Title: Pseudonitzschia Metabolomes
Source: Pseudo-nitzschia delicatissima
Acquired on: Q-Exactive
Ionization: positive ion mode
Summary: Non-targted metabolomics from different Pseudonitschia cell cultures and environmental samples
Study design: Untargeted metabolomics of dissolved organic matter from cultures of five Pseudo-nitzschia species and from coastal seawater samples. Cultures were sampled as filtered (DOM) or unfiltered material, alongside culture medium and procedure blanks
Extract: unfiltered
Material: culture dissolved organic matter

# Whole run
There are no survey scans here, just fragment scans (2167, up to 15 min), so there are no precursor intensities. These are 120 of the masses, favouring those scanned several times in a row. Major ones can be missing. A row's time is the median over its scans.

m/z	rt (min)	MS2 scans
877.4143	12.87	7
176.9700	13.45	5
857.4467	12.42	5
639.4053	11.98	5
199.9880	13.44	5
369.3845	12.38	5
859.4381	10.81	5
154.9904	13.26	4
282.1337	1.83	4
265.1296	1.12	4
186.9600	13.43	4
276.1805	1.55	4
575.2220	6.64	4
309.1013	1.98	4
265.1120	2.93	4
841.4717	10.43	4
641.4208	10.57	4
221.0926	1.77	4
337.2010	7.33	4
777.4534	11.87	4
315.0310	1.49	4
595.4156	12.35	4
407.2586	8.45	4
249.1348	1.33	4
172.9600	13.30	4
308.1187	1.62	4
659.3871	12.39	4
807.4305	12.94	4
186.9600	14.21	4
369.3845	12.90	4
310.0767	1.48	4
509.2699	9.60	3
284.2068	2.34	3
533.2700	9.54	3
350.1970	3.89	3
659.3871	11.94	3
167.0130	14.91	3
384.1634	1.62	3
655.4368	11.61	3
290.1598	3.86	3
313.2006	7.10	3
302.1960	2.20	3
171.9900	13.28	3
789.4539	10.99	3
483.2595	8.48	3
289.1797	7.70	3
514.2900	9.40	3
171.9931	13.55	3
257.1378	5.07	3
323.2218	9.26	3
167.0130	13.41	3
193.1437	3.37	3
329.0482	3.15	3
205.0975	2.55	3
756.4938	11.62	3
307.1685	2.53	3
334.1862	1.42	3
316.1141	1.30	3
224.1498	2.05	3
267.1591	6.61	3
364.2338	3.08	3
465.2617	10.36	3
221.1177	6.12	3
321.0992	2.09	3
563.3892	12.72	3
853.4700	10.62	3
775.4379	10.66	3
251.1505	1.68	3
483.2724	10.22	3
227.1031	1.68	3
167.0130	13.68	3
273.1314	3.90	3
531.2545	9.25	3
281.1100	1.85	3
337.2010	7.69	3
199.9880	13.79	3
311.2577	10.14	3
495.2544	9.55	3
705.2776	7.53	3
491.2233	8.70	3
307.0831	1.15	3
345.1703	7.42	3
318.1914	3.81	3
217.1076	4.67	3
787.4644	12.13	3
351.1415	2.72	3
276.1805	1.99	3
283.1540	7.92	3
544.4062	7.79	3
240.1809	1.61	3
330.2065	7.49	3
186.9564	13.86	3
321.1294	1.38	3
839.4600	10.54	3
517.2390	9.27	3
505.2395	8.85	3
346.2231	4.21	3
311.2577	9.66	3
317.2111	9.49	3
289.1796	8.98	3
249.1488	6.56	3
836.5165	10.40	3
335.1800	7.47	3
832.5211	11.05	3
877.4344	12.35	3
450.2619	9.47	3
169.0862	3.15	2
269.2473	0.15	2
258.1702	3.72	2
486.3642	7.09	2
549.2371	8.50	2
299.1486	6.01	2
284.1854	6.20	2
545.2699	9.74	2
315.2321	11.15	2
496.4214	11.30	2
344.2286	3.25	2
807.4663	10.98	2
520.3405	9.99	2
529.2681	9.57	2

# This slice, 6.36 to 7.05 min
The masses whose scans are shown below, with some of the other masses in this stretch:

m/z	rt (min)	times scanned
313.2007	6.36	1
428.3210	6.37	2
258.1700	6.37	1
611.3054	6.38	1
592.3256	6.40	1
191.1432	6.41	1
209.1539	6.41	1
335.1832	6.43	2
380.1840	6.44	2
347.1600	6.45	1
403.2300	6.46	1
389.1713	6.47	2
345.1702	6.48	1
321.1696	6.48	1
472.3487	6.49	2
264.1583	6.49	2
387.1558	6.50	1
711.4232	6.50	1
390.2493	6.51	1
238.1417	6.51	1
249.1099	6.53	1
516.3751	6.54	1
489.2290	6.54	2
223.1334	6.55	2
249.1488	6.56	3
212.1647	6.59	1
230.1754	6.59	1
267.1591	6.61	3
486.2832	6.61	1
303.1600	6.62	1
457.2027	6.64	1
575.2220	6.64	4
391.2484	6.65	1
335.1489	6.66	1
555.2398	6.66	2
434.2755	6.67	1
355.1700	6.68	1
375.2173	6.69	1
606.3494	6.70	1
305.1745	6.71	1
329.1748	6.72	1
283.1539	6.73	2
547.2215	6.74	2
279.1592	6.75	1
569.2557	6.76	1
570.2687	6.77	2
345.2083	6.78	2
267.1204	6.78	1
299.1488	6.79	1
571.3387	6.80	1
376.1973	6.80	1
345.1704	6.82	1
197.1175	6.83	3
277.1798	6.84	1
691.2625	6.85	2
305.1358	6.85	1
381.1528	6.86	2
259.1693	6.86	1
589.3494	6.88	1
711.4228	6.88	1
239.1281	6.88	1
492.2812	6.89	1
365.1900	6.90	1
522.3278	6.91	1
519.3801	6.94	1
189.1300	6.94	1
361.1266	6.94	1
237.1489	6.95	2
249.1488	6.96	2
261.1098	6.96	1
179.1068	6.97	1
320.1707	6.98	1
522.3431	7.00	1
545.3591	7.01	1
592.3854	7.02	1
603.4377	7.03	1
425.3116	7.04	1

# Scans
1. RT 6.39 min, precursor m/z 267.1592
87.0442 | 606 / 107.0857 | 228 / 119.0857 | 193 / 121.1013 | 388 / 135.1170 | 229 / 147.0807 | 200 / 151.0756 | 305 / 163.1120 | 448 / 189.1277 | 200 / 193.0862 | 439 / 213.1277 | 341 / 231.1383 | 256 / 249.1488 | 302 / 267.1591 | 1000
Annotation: The ion is C15H23O4+. Estimated probability 1.00.
Annotated peaks: 87.0442: C4H7O2+ (loss of C11H16O2) | 107.0857: C8H11+ (loss of C7H12O4) | 119.0857: C9H11+ (loss of C6H12O4) | 121.1013: C9H13+ (loss of C6H10O4) | 135.1170: C10H15+ (loss of C5H8O4) | 147.0807: C10H11O+ (loss of C5H12O3) | 151.0756: C9H11O2+ (loss of C6H12O2) | 163.1120: C11H15O+ (loss of C4H8O3) | 189.1277: C13H17O+ (loss of C2H6O3) | 193.0862: C11H13O3+ (loss of C4H10O) | 213.1277: C15H17O+ (loss of 3 H2O) | 231.1383: C15H19O2+ (loss of 2 H2O) | 249.1488: C15H21O3+ (loss of H2O) | 267.1591: C15H23O4+ (precursor)

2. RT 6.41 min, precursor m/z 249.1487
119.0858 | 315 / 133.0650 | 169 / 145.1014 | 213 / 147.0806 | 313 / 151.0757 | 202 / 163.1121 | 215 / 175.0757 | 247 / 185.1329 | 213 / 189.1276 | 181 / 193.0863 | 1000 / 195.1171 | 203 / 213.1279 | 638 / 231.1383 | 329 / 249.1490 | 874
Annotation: The ion is C15H21O3+. Estimated probability 1.00.
Annotated peaks: 119.0858: C9H11+ (loss of C6H10O3) | 133.0650: C9H9O+ (loss of C6H12O2) | 145.1014: C11H13+ (loss of C4H8O3) | 147.0806: C10H11O+ (loss of C5H10O2) | 151.0757: C9H11O2+ (loss of C6H10O) | 163.1121: C11H15O+ (loss of C4H6O2) | 175.0757: C11H11O2+ (loss of C4H10O) | 185.1329: C14H17+ (loss of CH2O2 + H2O) | 189.1276: C13H17O+ (loss of C2H4O2) | 193.0863: C11H13O3+ (loss of C4H8) | 195.1171: C15H15+ (loss of 3 H2O) | 213.1279: C15H17O+ (loss of 2 H2O) | 231.1383: C15H19O2+ (loss of H2O) | 249.1490: C15H21O3+ (precursor)

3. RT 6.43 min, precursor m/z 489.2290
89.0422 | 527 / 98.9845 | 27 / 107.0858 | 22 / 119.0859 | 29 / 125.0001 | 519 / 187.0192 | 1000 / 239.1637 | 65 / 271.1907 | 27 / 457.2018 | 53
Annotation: Formula candidates: C25H38NaO6S+, score 0.25.

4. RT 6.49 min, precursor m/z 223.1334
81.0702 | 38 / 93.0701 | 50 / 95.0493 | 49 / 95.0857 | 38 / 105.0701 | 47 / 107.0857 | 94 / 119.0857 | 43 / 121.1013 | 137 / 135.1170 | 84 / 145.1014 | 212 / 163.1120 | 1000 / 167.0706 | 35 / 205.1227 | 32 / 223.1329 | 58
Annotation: The ion is C13H19O3+. Estimated probability 1.00.
Annotated peaks: 93.0701: C7H9+ (loss of C6H10O3) | 95.0493: C6H7O+ (loss of C7H12O2) | 105.0701: C8H9+ (loss of C5H10O3) | 107.0857: C8H11+ (loss of C5H8O3) | 119.0857: C9H11+ (loss of C4H8O3) | 121.1013: C9H13+ (loss of C4H6O3) | 135.1170: C10H15+ (loss of C3H4O3) | 145.1014: C11H13+ (loss of C2H6O3) | 163.1120: C11H15O+ (loss of C2H4O2) | 223.1329: C13H19O3+ (precursor)

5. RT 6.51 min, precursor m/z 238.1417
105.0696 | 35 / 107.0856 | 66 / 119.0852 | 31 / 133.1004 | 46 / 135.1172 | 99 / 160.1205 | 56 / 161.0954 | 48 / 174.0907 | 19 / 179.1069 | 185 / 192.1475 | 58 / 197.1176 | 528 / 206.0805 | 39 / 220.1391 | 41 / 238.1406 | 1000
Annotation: Ion C11H21NNaO3+, likely [M+Na]+ of C11H21NO3; structure open. Estimated probability 0.93. Likely class: Fatty Acyls. Another ion of the same compound would help confirm this.
Annotated peaks: 105.0696: C8H9+ | 107.0856: C8H11+ | 119.0852: C9H11+ | 135.1172: C10H15+ | 179.1069: C11H15O2+ | 197.1176: C11H17O3+ | 238.1406: C11H21NNaO3+ (precursor)

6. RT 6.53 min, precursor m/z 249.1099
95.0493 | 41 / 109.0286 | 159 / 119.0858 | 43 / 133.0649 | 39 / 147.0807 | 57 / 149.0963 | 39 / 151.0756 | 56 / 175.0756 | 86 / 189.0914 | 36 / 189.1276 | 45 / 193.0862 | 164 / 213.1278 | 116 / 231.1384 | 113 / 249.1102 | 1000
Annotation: Ion C12H18NaO4+, likely [M+Na]+ of C12H18O4; structure open. Estimated probability 0.91.
Annotated peaks: 95.0493: C6H7O+ (loss of C6H11NaO3) | 109.0286: C6H5O2+ (loss of C6H13NaO2) | 119.0858: C9H11+ (loss of C3H7NaO4) | 133.0649: C9H9O+ | 147.0807: C10H11O+ | 149.0963: C10H13O+ (loss of C2H5NaO3) | 151.0756: C9H11O2+ (loss of C3H7NaO2) | 175.0756: C11H11O2+ | 189.0914: C12H13O2+ | 193.0862: C11H13O3+ | 249.1102: C12H18NaO4+ (precursor)

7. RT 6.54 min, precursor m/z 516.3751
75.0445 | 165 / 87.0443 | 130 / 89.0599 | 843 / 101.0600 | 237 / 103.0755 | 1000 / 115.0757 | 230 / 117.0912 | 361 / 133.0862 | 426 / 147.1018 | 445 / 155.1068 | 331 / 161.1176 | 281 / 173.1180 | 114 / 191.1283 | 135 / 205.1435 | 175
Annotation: Ion C24H54NO10+, likely [M+NH4]+ of C24H50O10; structure open. Estimated probability 0.98. Likely class: Organooxygen compounds.
Annotated peaks: 75.0445: C3H7O2+ | 87.0443: C4H7O2+ | 89.0599: C4H9O2+ | 101.0600: C5H9O2+ | 103.0755: C5H11O2+ | 115.0757: C6H11O2+ | 117.0912: C6H13O2+ | 133.0862: C6H13O3+ | 147.1018: C7H15O3+ | 155.1068: C9H15O2+ | 161.1176: C8H17O3+ | 173.1180: C9H17O3+ | 191.1283: C9H19O4+ | 205.1435: C10H21O4+

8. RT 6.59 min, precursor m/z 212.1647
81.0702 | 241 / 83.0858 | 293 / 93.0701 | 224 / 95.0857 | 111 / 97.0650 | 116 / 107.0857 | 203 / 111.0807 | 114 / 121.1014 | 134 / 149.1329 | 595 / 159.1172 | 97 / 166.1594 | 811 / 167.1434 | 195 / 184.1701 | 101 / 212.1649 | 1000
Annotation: The ion is C12H22NO2+. Estimated probability 1.00.
Annotated peaks: 81.0702: C6H9+ (loss of C6H13NO2) | 83.0858: C6H11+ (loss of C6H11NO2) | 93.0701: C7H9+ (loss of C5H13NO2) | 95.0857: C7H11+ (loss of C5H11NO2) | 97.0650: C6H9O+ (loss of C6H13NO) | 107.0857: C8H11+ (loss of C4H11NO2) | 111.0807: C7H11O+ (loss of C5H11NO) | 121.1014: C9H13+ (loss of C3H9NO2) | 149.1329: C11H17+ (loss of CH5NO2) | 159.1172: C12H15+ (loss of 2 H2O + NH3) | 166.1594: C11H20N+ (loss of CH2O2) | 167.1434: C11H19O+ (loss of CH3NO) | 184.1701: C11H22NO+ (loss of CO) | 212.1649: C12H22NO2+ (precursor)

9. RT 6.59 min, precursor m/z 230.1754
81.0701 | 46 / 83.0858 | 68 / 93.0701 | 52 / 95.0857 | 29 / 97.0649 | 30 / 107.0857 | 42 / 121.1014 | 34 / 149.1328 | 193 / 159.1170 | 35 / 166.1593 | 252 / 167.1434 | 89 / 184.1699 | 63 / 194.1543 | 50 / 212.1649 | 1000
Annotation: Ion C12H24NO3+, likely [M+H]+ of C12H23NO3; structure open. Estimated probability 0.98. Likely class: Fatty Acyls.
Ranked candidates for C12H23NO3 [M+H]+: 12-amino-12-oxododecanoic acid, NC(=O)CCCCCCCCCCC(=O)O (in silico) 21% | none of these 79%
Annotated peaks: 81.0701: C6H9+ (loss of C6H15NO3) | 83.0858: C6H11+ (loss of C6H13NO3) | 93.0701: C7H9+ | 107.0857: C8H11+ | 149.1328: C11H17+ | 166.1593: C11H20N+ (loss of CH2O2 + H2O) | 167.1434: C11H19O+ (loss of CH5NO2) | 184.1699: C11H22NO+ (loss of CH2O2) | 194.1543: C12H20NO+ (loss of 2 H2O) | 212.1649: C12H22NO2+ (loss of H2O)

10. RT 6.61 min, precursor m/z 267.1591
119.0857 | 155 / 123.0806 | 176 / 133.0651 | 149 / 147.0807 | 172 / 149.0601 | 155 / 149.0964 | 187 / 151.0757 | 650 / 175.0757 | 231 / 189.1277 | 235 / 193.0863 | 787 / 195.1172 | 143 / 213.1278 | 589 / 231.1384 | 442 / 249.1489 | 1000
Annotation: The ion is C15H23O4+. Estimated probability 1.00.
Annotated peaks: 119.0857: C9H11+ (loss of C6H12O4) | 123.0806: C8H11O+ (loss of C7H12O3) | 133.0651: C9H9O+ (loss of C6H14O3) | 147.0807: C10H11O+ (loss of C5H12O3) | 149.0601: C9H9O2+ (loss of C6H14O2) | 149.0964: C10H13O+ (loss of C5H10O3) | 151.0757: C9H11O2+ (loss of C6H12O2) | 189.1277: C13H17O+ (loss of C2H6O3) | 193.0863: C11H13O3+ (loss of C4H10O) | 195.1172: C15H15+ | 213.1278: C15H17O+ (loss of 3 H2O) | 231.1384: C15H19O2+ (loss of 2 H2O) | 249.1489: C15H21O3+ (loss of H2O)

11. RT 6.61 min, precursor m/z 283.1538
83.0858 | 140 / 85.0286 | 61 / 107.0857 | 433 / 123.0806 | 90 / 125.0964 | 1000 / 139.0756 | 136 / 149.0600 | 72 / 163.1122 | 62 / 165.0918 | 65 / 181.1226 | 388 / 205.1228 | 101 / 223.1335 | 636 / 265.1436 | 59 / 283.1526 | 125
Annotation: The ion is C15H23O5+. Estimated probability 1.00.
Annotated peaks: 83.0858: C6H11+ | 85.0286: C4H5O2+ (loss of C11H18O3) | 107.0857: C8H11+ (loss of C7H12O5) | 123.0806: C8H11O+ (loss of C7H12O4) | 125.0964: C8H13O+ (loss of C7H10O4) | 139.0756: C8H11O2+ (loss of C7H12O3) | 149.0600: C9H9O2+ (loss of C6H14O3) | 163.1122: C11H15O+ (loss of C4H8O4) | 165.0918: C10H13O2+ (loss of C5H10O3) | 181.1226: C11H17O2+ (loss of C4H6O3) | 205.1228: C13H17O2+ (loss of C2H6O3) | 223.1335: C13H19O3+ (loss of C2H4O2) | 265.1436: C15H21O4+ (loss of H2O) | 283.1526: C15H23O5+ (precursor)

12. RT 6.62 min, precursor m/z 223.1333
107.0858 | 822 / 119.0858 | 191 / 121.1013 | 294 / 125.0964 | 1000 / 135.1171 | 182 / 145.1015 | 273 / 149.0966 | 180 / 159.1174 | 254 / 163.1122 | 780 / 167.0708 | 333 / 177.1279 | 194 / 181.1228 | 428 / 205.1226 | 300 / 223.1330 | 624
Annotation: The ion is C13H19O3+. Estimated probability 1.00.
Annotated peaks: 107.0858: C8H11+ (loss of C5H8O3) | 119.0858: C9H11+ (loss of C4H8O3) | 121.1013: C9H13+ (loss of C4H6O3) | 125.0964: C8H13O+ (loss of C5H6O2) | 135.1171: C10H15+ (loss of C3H4O3) | 145.1015: C11H13+ (loss of C2H6O3) | 149.0966: C10H13O+ (loss of C3H6O2) | 159.1174: C12H15+ (loss of CH2O2 + H2O) | 163.1122: C11H15O+ (loss of C2H4O2) | 167.0708: C9H11O3+ (loss of C4H8) | 177.1279: C12H17O+ (loss of CH2O2) | 181.1228: C11H17O2+ (loss of C2H2O) | 205.1226: C13H17O2+ (loss of H2O) | 223.1330: C13H19O3+ (precursor)

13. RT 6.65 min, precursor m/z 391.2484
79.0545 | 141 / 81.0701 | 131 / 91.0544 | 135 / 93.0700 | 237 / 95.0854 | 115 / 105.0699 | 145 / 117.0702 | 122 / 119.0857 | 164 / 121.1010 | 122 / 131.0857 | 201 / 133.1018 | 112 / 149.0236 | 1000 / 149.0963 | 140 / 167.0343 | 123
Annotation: The ion is C23H35O5+. Estimated probability 1.00.
Annotated peaks: 79.0545: C6H7+ | 81.0701: C6H9+ | 91.0544: C7H7+ | 93.0700: C7H9+ | 95.0854: C7H11+ | 105.0699: C8H9+ | 117.0702: C9H9+ | 119.0857: C9H11+ | 121.1010: C9H13+ | 131.0857: C10H11+ | 133.1018: C10H13+ | 149.0236: C8H5O3+ | 149.0963: C10H13O+ | 167.0343: C8H7O4+

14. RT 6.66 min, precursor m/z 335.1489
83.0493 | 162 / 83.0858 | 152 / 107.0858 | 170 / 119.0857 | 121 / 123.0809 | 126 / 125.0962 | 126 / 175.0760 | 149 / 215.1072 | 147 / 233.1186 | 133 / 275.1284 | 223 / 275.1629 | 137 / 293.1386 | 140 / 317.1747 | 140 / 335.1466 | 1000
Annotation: The ion is C18H23O6+. Estimated probability 0.91.
Annotated peaks: 83.0493: C5H7O+ | 83.0858: C6H11+ | 107.0858: C8H11+ | 119.0857: C9H11+ | 123.0809: C8H11O+ | 125.0962: C8H13O+ | 175.0760: C11H11O2+ (loss of C7H12O4) | 215.1072: C14H15O2+ (loss of C4H8O4) | 275.1284: C16H19O4+ (loss of C2H4O2) | 293.1386: C16H21O5+ (loss of C2H2O) | 335.1466: C18H23O6+ (precursor)

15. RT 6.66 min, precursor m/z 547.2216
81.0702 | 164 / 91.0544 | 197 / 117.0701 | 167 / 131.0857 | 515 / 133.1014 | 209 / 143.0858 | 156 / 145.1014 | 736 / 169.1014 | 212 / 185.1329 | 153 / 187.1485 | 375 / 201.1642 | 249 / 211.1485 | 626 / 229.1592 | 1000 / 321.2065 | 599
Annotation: Tentatively the lipid SQMG 16:5 (C25H38O11S, [M+H]+). Estimated probability 0.51.
Annotated peaks: 81.0702: C6H9+ | 91.0544: C7H7+ | 117.0701: C9H9+ | 131.0857: C10H11+ | 133.1014: C10H13+ | 143.0858: C11H11+ | 145.1014: C11H13+ | 169.1014: C13H13+ | 185.1329: C14H17+ | 187.1485: C14H19+ | 201.1642: C15H21+ | 211.1485: C16H19+ | 229.1592: C16H21O+ | 321.2065: C19H29O4+

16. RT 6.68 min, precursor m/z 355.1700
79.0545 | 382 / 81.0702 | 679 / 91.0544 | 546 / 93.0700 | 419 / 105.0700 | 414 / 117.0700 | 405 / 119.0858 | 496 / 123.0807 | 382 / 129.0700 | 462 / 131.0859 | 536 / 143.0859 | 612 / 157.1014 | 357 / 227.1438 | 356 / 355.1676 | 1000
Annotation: Ion formula probably C20H28KO3+. Estimated probability 0.70.
Annotated peaks: 79.0545: C6H7+ | 81.0702: C6H9+ | 91.0544: C7H7+ | 93.0700: C7H9+ | 105.0700: C8H9+ | 117.0700: C9H9+ | 119.0858: C9H11+ | 123.0807: C8H11O+ | 129.0700: C10H9+ | 131.0859: C10H11+ | 143.0859: C11H11+ | 157.1014: C12H13+ (loss of C8H15KO3) | 227.1438: C16H19O+ (loss of C4H9KO2) | 355.1676: C20H28KO3+ (precursor)

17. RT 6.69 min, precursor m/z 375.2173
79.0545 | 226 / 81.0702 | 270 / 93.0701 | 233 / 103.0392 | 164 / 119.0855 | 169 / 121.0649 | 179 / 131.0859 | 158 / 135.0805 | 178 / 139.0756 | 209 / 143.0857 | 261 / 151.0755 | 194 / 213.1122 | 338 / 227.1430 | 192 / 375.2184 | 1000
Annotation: The ion is C22H31O5+. Estimated probability 1.00.
Annotated peaks: 79.0545: C6H7+ | 81.0702: C6H9+ | 93.0701: C7H9+ | 103.0392: C4H7O3+ | 119.0855: C9H11+ | 121.0649: C8H9O+ | 131.0859: C10H11+ | 135.0805: C9H11O+ | 139.0756: C8H11O2+ | 143.0857: C11H11+ | 151.0755: C9H11O2+ | 213.1122: C11H17O4+ (loss of C11H14O) | 227.1430: C16H19O+ (loss of C6H12O4) | 375.2184: C22H31O5+ (precursor)

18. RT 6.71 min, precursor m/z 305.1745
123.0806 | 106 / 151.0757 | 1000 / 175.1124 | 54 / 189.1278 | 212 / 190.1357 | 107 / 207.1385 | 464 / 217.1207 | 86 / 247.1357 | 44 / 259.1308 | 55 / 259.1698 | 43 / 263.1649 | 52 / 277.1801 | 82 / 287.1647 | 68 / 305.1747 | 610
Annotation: The ion is C18H25O4+. Estimated probability 0.99.
Annotated peaks: 123.0806: C8H11O+ (loss of C10H14O3) | 151.0757: C9H11O2+ (loss of C9H14O2) | 175.1124: C12H15O+ (loss of C6H10O3) | 189.1278: C13H17O+ (loss of C5H8O3) | 190.1357: C13H18O+• | 207.1385: C13H19O2+ (loss of C5H6O2) | 259.1698: C17H23O2+ (loss of CH2O2) | 263.1649: C16H23O3+ (loss of C2H2O) | 277.1801: C17H25O3+ (loss of CO) | 287.1647: C18H23O3+ (loss of H2O) | 305.1747: C18H25O4+ (precursor)

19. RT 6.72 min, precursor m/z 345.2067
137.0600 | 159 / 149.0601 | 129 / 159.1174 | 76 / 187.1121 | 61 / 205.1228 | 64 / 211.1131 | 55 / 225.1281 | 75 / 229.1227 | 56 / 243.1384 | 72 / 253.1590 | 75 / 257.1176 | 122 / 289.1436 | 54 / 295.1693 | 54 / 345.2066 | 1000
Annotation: The ion is C21H29O4+. Estimated probability 1.00.
Annotated peaks: 137.0600: C8H9O2+ | 149.0601: C9H9O2+ (loss of C12H20O2) | 159.1174: C12H15+ (loss of C9H14O4) | 187.1121: C13H15O+ (loss of C8H14O3) | 205.1228: C13H17O2+ (loss of C8H12O2) | 211.1131: C15H15O+ (loss of C6H14O3) | 225.1281: C16H17O+ (loss of C5H12O3) | 229.1227: C15H17O2+ (loss of C6H12O2) | 243.1384: C16H19O2+ (loss of C5H10O2) | 253.1590: C18H21O+ (loss of C3H8O3) | 257.1176: C16H17O3+ (loss of C5H12O) | 289.1436: C17H21O4+ (loss of C4H8) | 295.1693: C20H23O2+ | 345.2066: C21H29O4+ (precursor)

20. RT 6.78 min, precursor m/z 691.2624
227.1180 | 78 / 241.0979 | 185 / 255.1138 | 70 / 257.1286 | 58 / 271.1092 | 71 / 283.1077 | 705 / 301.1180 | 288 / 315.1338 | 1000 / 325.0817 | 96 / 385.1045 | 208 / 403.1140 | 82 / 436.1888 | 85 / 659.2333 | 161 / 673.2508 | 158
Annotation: Ion formula probably C35H39N4O11+. Estimated probability 0.67.
Annotated peaks: 227.1180: C14H15N2O+ | 241.0979: C14H13N2O2+ | 255.1138: C15H15N2O2+ | 257.1286: C15H17N2O2+ | 271.1092: C15H15N2O3+ | 283.1077: C16H15N2O3+ | 301.1180: C16H17N2O4+ | 315.1338: C17H19N2O4+ | 325.0817: C17H13N2O5+ | 385.1045: C19H17N2O7+ | 403.1140: C19H19N2O8+ | 659.2333: C34H35N4O10+ (loss of CH4O) | 673.2508: C35H37N4O10+ (loss of H2O)

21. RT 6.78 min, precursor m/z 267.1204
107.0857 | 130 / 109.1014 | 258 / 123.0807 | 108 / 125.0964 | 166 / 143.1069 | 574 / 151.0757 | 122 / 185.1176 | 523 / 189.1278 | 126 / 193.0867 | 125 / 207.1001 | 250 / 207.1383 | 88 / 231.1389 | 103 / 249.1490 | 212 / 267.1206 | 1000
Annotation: Ion C12H20NaO5+, likely [M+Na]+ of C12H20O5; structure open. Estimated probability 0.93.
Annotated peaks: 107.0857: C8H11+ (loss of C4H9NaO5) | 109.1014: C8H13+ (loss of C4H7NaO5) | 123.0807: C8H11O+ (loss of C4H9NaO4) | 125.0964: C8H13O+ (loss of C4H7NaO4) | 143.1069: C8H15O2+ (loss of C4H5NaO3) | 151.0757: C9H11O2+ | 185.1176: C10H17O3+ (loss of C2H3NaO2) | 193.0867: C11H13O3+ | 207.1001: C10H16NaO3+ (loss of C2H4O2) | 267.1206: C12H20NaO5+ (precursor)

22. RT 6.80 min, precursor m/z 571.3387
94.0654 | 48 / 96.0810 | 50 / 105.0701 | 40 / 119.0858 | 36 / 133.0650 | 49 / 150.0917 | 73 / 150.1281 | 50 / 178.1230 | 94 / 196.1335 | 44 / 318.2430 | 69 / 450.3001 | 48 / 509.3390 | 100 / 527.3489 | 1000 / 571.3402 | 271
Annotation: Ion C32H47N2O7+, likely [M+H]+ of C32H46N2O7; structure open. Estimated probability 0.90.
Annotated peaks: 94.0654: C6H8N+ | 96.0810: C6H10N+ | 133.0650: C9H9O+ | 150.0917: C9H12NO+ | 150.1281: C10H16N+ | 178.1230: C11H16NO+ | 196.1335: C11H18NO2+ | 318.2430: C20H32NO2+ | 450.3001: C29H40NO3+ (loss of C3H7NO4) | 509.3390: C31H45N2O4+ (loss of CH2O3) | 527.3489: C31H47N2O5+ (loss of CO2) | 571.3402: C32H47N2O7+ (precursor)

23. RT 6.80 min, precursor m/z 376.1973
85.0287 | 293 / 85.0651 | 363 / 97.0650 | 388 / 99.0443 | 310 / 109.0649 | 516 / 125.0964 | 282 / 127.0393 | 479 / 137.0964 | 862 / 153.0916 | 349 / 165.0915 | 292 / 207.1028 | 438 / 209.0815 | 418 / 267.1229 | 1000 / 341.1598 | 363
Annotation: Ion C17H30NO8+, likely [M+NH4]+ of C17H26O8; structure open. Estimated probability 0.97.
Annotated peaks: 85.0287: C4H5O2+ | 85.0651: C5H9O+ | 97.0650: C6H9O+ | 99.0443: C5H7O2+ | 109.0649: C7H9O+ | 125.0964: C8H13O+ | 127.0393: C6H7O3+ | 137.0964: C9H13O+ | 153.0916: C9H13O2+ | 165.0915: C10H13O2+ | 267.1229: C14H19O5+ | 341.1598: C17H25O7+ (loss of H2O + NH3)

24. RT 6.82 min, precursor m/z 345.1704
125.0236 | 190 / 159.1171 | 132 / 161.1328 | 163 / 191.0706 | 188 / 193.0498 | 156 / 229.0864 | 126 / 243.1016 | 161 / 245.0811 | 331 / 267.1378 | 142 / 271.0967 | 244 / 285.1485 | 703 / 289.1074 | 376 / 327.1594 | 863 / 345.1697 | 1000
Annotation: The ion is C20H25O5+. Estimated probability 1.00.
Annotated peaks: 125.0236: C6H5O3+ | 159.1171: C12H15+ (loss of C8H10O5) | 161.1328: C12H17+ (loss of C8H8O5) | 191.0706: C11H11O3+ (loss of C9H14O2) | 193.0498: C10H9O4+ (loss of C10H16O) | 229.0864: C14H13O3+ (loss of C6H12O2) | 243.1016: C15H15O3+ (loss of C5H10O2) | 245.0811: C14H13O4+ (loss of C6H12O) | 267.1378: C18H19O2+ (loss of C2H6O3) | 271.0967: C16H15O4+ (loss of C4H10O) | 285.1485: C18H21O3+ (loss of C2H4O2) | 289.1074: C16H17O5+ (loss of C4H8) | 327.1594: C20H23O4+ (loss of H2O) | 345.1697: C20H25O5+ (precursor)

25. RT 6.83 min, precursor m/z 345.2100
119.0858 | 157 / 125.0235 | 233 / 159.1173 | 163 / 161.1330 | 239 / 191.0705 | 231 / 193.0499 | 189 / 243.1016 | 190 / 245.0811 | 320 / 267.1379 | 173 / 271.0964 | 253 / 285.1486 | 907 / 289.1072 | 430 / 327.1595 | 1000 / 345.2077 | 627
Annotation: Reads as calcium adduct ion (CaC17H36NOCl+). Estimated probability 0.54.

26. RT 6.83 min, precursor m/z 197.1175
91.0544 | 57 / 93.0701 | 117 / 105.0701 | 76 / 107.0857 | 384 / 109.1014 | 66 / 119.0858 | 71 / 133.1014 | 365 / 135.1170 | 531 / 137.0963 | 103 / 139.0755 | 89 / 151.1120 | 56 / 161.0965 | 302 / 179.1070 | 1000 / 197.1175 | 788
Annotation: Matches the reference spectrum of Loliolide. Formula C11H16O3, ion [M+H]+, structure CC1(C)CC(O)CC2(C)OC(=O)C=C12. Belongs to Organoheterocyclic compounds / Benzofurans.
Annotated peaks: 91.0544: C7H7+ (loss of C4H10O3) | 93.0701: C7H9+ (loss of C4H8O3) | 105.0701: C8H9+ (loss of C3H8O3) | 107.0857: C8H11+ (loss of C3H6O3) | 109.1014: C8H13+ (loss of C3H4O3) | 119.0858: C9H11+ (loss of C2H6O3) | 133.1014: C10H13+ (loss of CH2O2 + H2O) | 135.1170: C10H15+ (loss of CH2O3) | 137.0963: C9H13O+ (loss of C2H4O2) | 151.1120: C10H15O+ (loss of CH2O2) | 161.0965: C11H13O+ (loss of 2 H2O) | 179.1070: C11H15O2+ (loss of H2O) | 197.1175: C11H17O3+ (precursor)

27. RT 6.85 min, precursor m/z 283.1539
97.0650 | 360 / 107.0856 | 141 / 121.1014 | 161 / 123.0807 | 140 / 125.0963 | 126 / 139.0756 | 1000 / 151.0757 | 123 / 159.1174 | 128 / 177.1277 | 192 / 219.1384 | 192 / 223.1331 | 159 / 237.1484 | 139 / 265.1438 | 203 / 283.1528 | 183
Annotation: The ion is C15H23O5+. Estimated probability 1.00.
Annotated peaks: 97.0650: C6H9O+ (loss of C9H14O4) | 107.0856: C8H11+ (loss of C7H12O5) | 121.1014: C9H13+ (loss of C6H10O5) | 123.0807: C8H11O+ (loss of C7H12O4) | 125.0963: C8H13O+ (loss of C7H10O4) | 139.0756: C8H11O2+ (loss of C7H12O3) | 151.0757: C9H11O2+ (loss of C6H12O3) | 159.1174: C12H15+ (loss of C3H8O5) | 177.1277: C12H17O+ (loss of C3H6O4) | 219.1384: C14H19O2+ (loss of CH2O2 + H2O) | 223.1331: C13H19O3+ (loss of C2H4O2) | 237.1484: C14H21O3+ (loss of CH2O2) | 265.1438: C15H21O4+ (loss of H2O) | 283.1528: C15H23O5+ (precursor)

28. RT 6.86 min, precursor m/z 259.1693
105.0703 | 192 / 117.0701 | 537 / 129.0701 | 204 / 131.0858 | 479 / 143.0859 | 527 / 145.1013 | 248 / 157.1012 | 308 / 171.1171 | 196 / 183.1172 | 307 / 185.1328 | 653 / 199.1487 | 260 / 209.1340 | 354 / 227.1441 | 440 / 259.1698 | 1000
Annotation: The ion is C17H23O2+. Estimated probability 1.00.
Annotated peaks: 105.0703: C8H9+ (loss of C9H14O2) | 117.0701: C9H9+ (loss of C8H14O2) | 129.0701: C10H9+ (loss of C7H14O2) | 131.0858: C10H11+ (loss of C7H12O2) | 143.0859: C11H11+ (loss of C6H12O2) | 145.1013: C11H13+ (loss of C6H10O2) | 157.1012: C12H13+ (loss of C5H10O2) | 171.1171: C13H15+ (loss of C4H8O2) | 183.1172: C14H15+ (loss of C3H8O2) | 185.1328: C14H17+ (loss of C3H6O2) | 199.1487: C15H19+ (loss of C2H4O2) | 227.1441: C16H19O+ (loss of CH4O) | 259.1698: C17H23O2+ (precursor)

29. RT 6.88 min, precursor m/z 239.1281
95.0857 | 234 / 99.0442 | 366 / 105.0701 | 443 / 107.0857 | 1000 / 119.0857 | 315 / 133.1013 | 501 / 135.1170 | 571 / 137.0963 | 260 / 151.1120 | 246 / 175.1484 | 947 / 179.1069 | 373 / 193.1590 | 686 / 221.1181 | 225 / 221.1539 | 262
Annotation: The ion is C13H19O4+. Estimated probability 0.99.
Annotated peaks: 95.0857: C7H11+ (loss of C6H8O4) | 99.0442: C5H7O2+ (loss of C8H12O2) | 105.0701: C8H9+ (loss of C5H10O4) | 107.0857: C8H11+ (loss of C5H8O4) | 119.0857: C9H11+ (loss of C4H8O4) | 133.1013: C10H13+ (loss of C3H6O4) | 135.1170: C10H15+ (loss of C3H4O4) | 137.0963: C9H13O+ (loss of C4H6O3) | 151.1120: C10H15O+ (loss of C3H4O3) | 179.1069: C11H15O2+ (loss of C2H4O2) | 221.1181: C13H17O3+ (loss of H2O)

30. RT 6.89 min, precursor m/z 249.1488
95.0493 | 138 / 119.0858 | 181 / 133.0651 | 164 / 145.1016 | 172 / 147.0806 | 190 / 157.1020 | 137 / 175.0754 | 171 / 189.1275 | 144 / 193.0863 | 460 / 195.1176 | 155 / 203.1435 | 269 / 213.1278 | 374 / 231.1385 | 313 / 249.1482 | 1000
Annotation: Ion C15H21O3+, likely [M+H]+ of C15H20O3; structure open. Estimated probability 0.88.
Annotated peaks: 95.0493: C6H7O+ (loss of C9H14O2) | 119.0858: C9H11+ (loss of C6H10O3) | 133.0651: C9H9O+ (loss of C6H12O2) | 145.1016: C11H13+ (loss of C4H8O3) | 147.0806: C10H11O+ (loss of C5H10O2) | 157.1020: C12H13+ (loss of C3H8O3) | 175.0754: C11H11O2+ (loss of C4H10O) | 189.1275: C13H17O+ (loss of C2H4O2) | 193.0863: C11H13O3+ (loss of C4H8) | 195.1176: C15H15+ (loss of 3 H2O) | 203.1435: C14H19O+ (loss of CH2O2) | 213.1278: C15H17O+ (loss of 2 H2O) | 231.1385: C15H19O2+ (loss of H2O) | 249.1482: C15H21O3+ (precursor)

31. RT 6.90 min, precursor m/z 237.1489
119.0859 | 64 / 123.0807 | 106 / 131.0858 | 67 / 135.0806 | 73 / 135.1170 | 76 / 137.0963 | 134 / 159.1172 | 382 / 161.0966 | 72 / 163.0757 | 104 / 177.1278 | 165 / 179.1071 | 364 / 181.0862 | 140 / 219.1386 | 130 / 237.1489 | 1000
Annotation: Ion C14H21O3+, likely [M+H]+ of C14H20O3; structure open. Estimated probability 0.71.
Ranked candidates for C14H20O3 [M+H]+: CC(=O)C=C(C)C12OOC(C=C1C)CC2(C)C 37% | CC(=O)C=C(C)C12OC1(C)C1OC1CC2(C)C 6% | none of these 57%
Annotated peaks: 119.0859: C9H11+ (loss of C5H10O3) | 123.0807: C8H11O+ (loss of C6H10O2) | 131.0858: C10H11+ (loss of C4H10O3) | 135.0806: C9H11O+ (loss of C5H10O2) | 135.1170: C10H15+ (loss of C4H6O3) | 137.0963: C9H13O+ (loss of C5H8O2) | 159.1172: C12H15+ (loss of C2H6O3) | 161.0966: C11H13O+ (loss of C3H8O2) | 163.0757: C10H11O2+ (loss of C4H10O) | 177.1278: C12H17O+ (loss of C2H4O2) | 179.1071: C11H15O2+ (loss of C3H6O) | 181.0862: C10H13O3+ (loss of C4H8) | 219.1386: C14H19O2+ (loss of H2O) | 237.1489: C14H21O3+ (precursor)

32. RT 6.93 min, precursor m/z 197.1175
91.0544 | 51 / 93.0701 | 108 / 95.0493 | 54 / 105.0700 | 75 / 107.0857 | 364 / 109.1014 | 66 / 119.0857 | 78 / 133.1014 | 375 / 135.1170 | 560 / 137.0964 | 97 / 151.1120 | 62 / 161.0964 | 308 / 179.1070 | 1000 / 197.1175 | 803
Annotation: Neutral formula C11H16O3 ([M+H]+); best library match Loliolide, SMILES CC1(C)CC(O)CC2(C)OC(=O)C=C12. Class: Benzofurans.
Annotated peaks: 91.0544: C7H7+ (loss of C4H10O3) | 93.0701: C7H9+ (loss of C4H8O3) | 95.0493: C6H7O+ (loss of C5H10O2) | 105.0700: C8H9+ (loss of C3H8O3) | 107.0857: C8H11+ (loss of C3H6O3) | 109.1014: C8H13+ (loss of C3H4O3) | 119.0857: C9H11+ (loss of C2H6O3) | 133.1014: C10H13+ (loss of CH2O2 + H2O) | 135.1170: C10H15+ (loss of CH2O3) | 137.0964: C9H13O+ (loss of C2H4O2) | 151.1120: C10H15O+ (loss of CH2O2) | 161.0964: C11H13O+ (loss of 2 H2O) | 179.1070: C11H15O2+ (loss of H2O) | 197.1175: C11H17O3+ (precursor)

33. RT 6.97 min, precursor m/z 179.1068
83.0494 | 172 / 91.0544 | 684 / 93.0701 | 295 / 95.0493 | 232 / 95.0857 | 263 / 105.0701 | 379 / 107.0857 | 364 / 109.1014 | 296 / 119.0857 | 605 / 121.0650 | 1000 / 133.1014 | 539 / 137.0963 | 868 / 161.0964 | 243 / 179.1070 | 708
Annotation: The ion is C11H15O2+. Estimated probability 1.00.
Annotated peaks: 83.0494: C5H7O+ (loss of C6H8O) | 91.0544: C7H7+ (loss of C4H8O2) | 93.0701: C7H9+ (loss of C4H6O2) | 95.0493: C6H7O+ (loss of C5H8O) | 95.0857: C7H11+ (loss of C4H4O2) | 105.0701: C8H9+ (loss of C3H6O2) | 107.0857: C8H11+ (loss of C3H4O2) | 109.1014: C8H13+ (loss of C3H2O2) | 119.0857: C9H11+ (loss of C2H4O2) | 121.0650: C8H9O+ (loss of C3H6O) | 133.1014: C10H13+ (loss of CH2O2) | 137.0963: C9H13O+ (loss of C2H2O) | 161.0964: C11H13O+ (loss of H2O) | 179.1070: C11H15O2+ (precursor)

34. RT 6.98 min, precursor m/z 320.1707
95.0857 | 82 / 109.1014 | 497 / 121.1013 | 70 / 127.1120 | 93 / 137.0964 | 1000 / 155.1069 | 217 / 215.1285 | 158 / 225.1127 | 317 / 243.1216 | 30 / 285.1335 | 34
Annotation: The ion is C14H26NO7+. Estimated probability 1.00.
Annotated peaks: 95.0857: C7H11+ | 109.1014: C8H13+ | 121.1013: C9H13+ (loss of C5H13NO7) | 127.1120: C8H15O+ (loss of C6H11NO6) | 137.0964: C9H13O+ (loss of C5H13NO6) | 155.1069: C9H15O2+ (loss of C5H11NO5) | 215.1285: C11H19O4+ (loss of C3H7NO3) | 225.1127: C12H17O4+

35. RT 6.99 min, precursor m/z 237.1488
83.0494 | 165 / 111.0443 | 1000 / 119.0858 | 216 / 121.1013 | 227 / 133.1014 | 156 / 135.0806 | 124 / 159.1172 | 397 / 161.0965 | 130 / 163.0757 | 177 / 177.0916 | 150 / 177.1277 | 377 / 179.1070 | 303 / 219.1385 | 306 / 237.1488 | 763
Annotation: Ion C14H21O3+, likely [M+H]+ of C14H20O3; structure open. Estimated probability 0.89.
Annotated peaks: 83.0494: C5H7O+ (loss of C9H14O2) | 111.0443: C6H7O2+ (loss of C8H14O) | 119.0858: C9H11+ (loss of C5H10O3) | 121.1013: C9H13+ (loss of C5H8O3) | 133.1014: C10H13+ (loss of C4H8O3) | 135.0806: C9H11O+ (loss of C5H10O2) | 159.1172: C12H15+ (loss of C2H6O3) | 161.0965: C11H13O+ (loss of C3H8O2) | 163.0757: C10H11O2+ (loss of C4H10O) | 177.0916: C11H13O2+ (loss of C3H8O) | 177.1277: C12H17O+ (loss of C2H4O2) | 179.1070: C11H15O2+ (loss of C3H6O) | 219.1385: C14H19O2+ (loss of H2O) | 237.1488: C14H21O3+ (precursor)

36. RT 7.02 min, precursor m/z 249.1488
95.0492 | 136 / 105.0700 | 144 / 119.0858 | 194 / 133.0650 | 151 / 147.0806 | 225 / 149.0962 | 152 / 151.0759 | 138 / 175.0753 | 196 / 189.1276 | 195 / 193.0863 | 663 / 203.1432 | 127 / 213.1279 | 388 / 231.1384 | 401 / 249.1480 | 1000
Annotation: The ion is C15H21O3+. Estimated probability 1.00.
Annotated peaks: 95.0492: C6H7O+ (loss of C9H14O2) | 105.0700: C8H9+ (loss of C7H12O3) | 119.0858: C9H11+ (loss of C6H10O3) | 133.0650: C9H9O+ (loss of C6H12O2) | 147.0806: C10H11O+ (loss of C5H10O2) | 149.0962: C10H13O+ (loss of C5H8O2) | 151.0759: C9H11O2+ (loss of C6H10O) | 175.0753: C11H11O2+ (loss of C4H10O) | 189.1276: C13H17O+ (loss of C2H4O2) | 193.0863: C11H13O3+ (loss of C4H8) | 203.1432: C14H19O+ (loss of CH2O2) | 213.1279: C15H17O+ (loss of 2 H2O) | 231.1384: C15H19O2+ (loss of H2O) | 249.1480: C15H21O3+ (precursor)

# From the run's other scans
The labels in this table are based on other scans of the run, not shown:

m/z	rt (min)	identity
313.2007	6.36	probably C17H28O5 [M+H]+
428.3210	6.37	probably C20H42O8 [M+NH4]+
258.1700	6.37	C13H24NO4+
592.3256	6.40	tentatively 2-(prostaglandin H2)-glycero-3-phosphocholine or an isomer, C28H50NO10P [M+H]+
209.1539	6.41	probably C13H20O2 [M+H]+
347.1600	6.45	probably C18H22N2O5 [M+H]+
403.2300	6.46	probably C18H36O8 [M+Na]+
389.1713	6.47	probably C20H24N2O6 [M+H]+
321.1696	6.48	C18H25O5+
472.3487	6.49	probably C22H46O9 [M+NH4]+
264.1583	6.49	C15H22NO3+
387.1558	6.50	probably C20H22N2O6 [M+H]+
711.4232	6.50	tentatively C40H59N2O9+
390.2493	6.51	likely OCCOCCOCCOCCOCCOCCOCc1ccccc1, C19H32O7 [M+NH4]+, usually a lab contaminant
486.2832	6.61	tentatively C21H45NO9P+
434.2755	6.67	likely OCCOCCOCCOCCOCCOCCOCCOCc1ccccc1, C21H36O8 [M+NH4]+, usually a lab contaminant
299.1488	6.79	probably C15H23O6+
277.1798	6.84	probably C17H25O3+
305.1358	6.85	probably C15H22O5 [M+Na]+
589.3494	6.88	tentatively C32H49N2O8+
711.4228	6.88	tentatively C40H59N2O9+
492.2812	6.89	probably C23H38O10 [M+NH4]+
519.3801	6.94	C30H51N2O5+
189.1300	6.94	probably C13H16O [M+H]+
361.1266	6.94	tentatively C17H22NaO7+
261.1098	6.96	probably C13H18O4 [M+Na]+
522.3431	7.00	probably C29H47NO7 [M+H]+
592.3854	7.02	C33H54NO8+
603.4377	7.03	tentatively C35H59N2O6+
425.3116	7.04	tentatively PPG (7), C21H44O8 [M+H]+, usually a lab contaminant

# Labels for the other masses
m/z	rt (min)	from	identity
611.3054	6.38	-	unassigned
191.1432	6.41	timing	probably [M+H-H2O]+ of the molecule that gives 209.1539 (C13H20O2)
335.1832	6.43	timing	probably [M+Na]+ of the molecule that gives 313.2007 (C17H28O5)
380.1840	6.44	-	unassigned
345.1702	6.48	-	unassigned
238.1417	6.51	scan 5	probably C11H21NO3 [M+Na]+
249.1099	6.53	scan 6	probably C12H18O4 [M+Na]+
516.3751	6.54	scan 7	probably C24H50O10 [M+NH4]+
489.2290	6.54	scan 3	unassigned
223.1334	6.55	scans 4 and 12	C13H19O3+
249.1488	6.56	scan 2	C15H21O3+
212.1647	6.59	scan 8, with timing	probably [M+H-H2O]+ of the molecule that gives 230.1754 (C12H23NO3)
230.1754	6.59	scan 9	probably C12H23NO3 [M+H]+
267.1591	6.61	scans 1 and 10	C15H23O4+
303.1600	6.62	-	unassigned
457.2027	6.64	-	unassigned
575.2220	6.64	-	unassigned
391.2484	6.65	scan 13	C23H35O5+
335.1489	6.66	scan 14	C18H23O6+
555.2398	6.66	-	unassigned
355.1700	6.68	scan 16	tentatively C20H28KO3+
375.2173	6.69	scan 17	C22H31O5+
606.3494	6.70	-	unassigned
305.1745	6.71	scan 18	C18H25O4+
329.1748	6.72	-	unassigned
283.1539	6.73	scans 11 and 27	C15H23O5+
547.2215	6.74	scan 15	tentatively SQMG 16:5, C25H38O11S [M+H]+
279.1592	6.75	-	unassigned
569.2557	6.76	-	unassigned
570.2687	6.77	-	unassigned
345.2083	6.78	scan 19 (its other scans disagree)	C21H29O4+
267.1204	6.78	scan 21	probably C12H20O5 [M+Na]+
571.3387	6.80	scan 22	probably C32H46N2O7 [M+H]+
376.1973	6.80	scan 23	probably C17H26O8 [M+NH4]+
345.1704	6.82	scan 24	C20H25O5+
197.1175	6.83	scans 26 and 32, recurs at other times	putatively Loliolide, C11H16O3 [M+H]+ (perhaps background, or a peak's tail)
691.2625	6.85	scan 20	tentatively C35H39N4O11+
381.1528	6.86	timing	probably [M+Na]+ of the molecule that gives 376.1973 (C17H26O8)
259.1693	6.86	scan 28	C17H23O2+
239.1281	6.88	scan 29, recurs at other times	C13H19O4+ (perhaps background, or a peak's tail)
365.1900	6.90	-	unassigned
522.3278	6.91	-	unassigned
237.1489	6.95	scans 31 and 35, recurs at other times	probably C14H20O3 [M+H]+ (perhaps background, or a peak's tail)
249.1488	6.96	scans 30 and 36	probably C15H20O3 [M+H]+
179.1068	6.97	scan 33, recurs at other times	C11H15O2+ (perhaps background, or a peak's tail)
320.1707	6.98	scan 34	C14H26NO7+
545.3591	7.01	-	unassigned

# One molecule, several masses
- At 6.36 min, 2 masses probably come from one molecule, C17H28O5: 313.2007 [M+H]+ and 335.1832 [M+Na]+.
- At 6.41 min, 2 masses probably come from one molecule, C13H20O2: 209.1539 [M+H]+ and 191.1432 [M+H-H2O]+.
- At 6.59 min, 2 masses probably come from one molecule, C12H23NO3: 230.1754 [M+H]+ and 212.1647 [M+H-H2O]+.
- At 6.80 min, 2 masses probably come from one molecule, C17H26O8: 376.1973 [M+NH4]+ and 381.1528 [M+Na]+.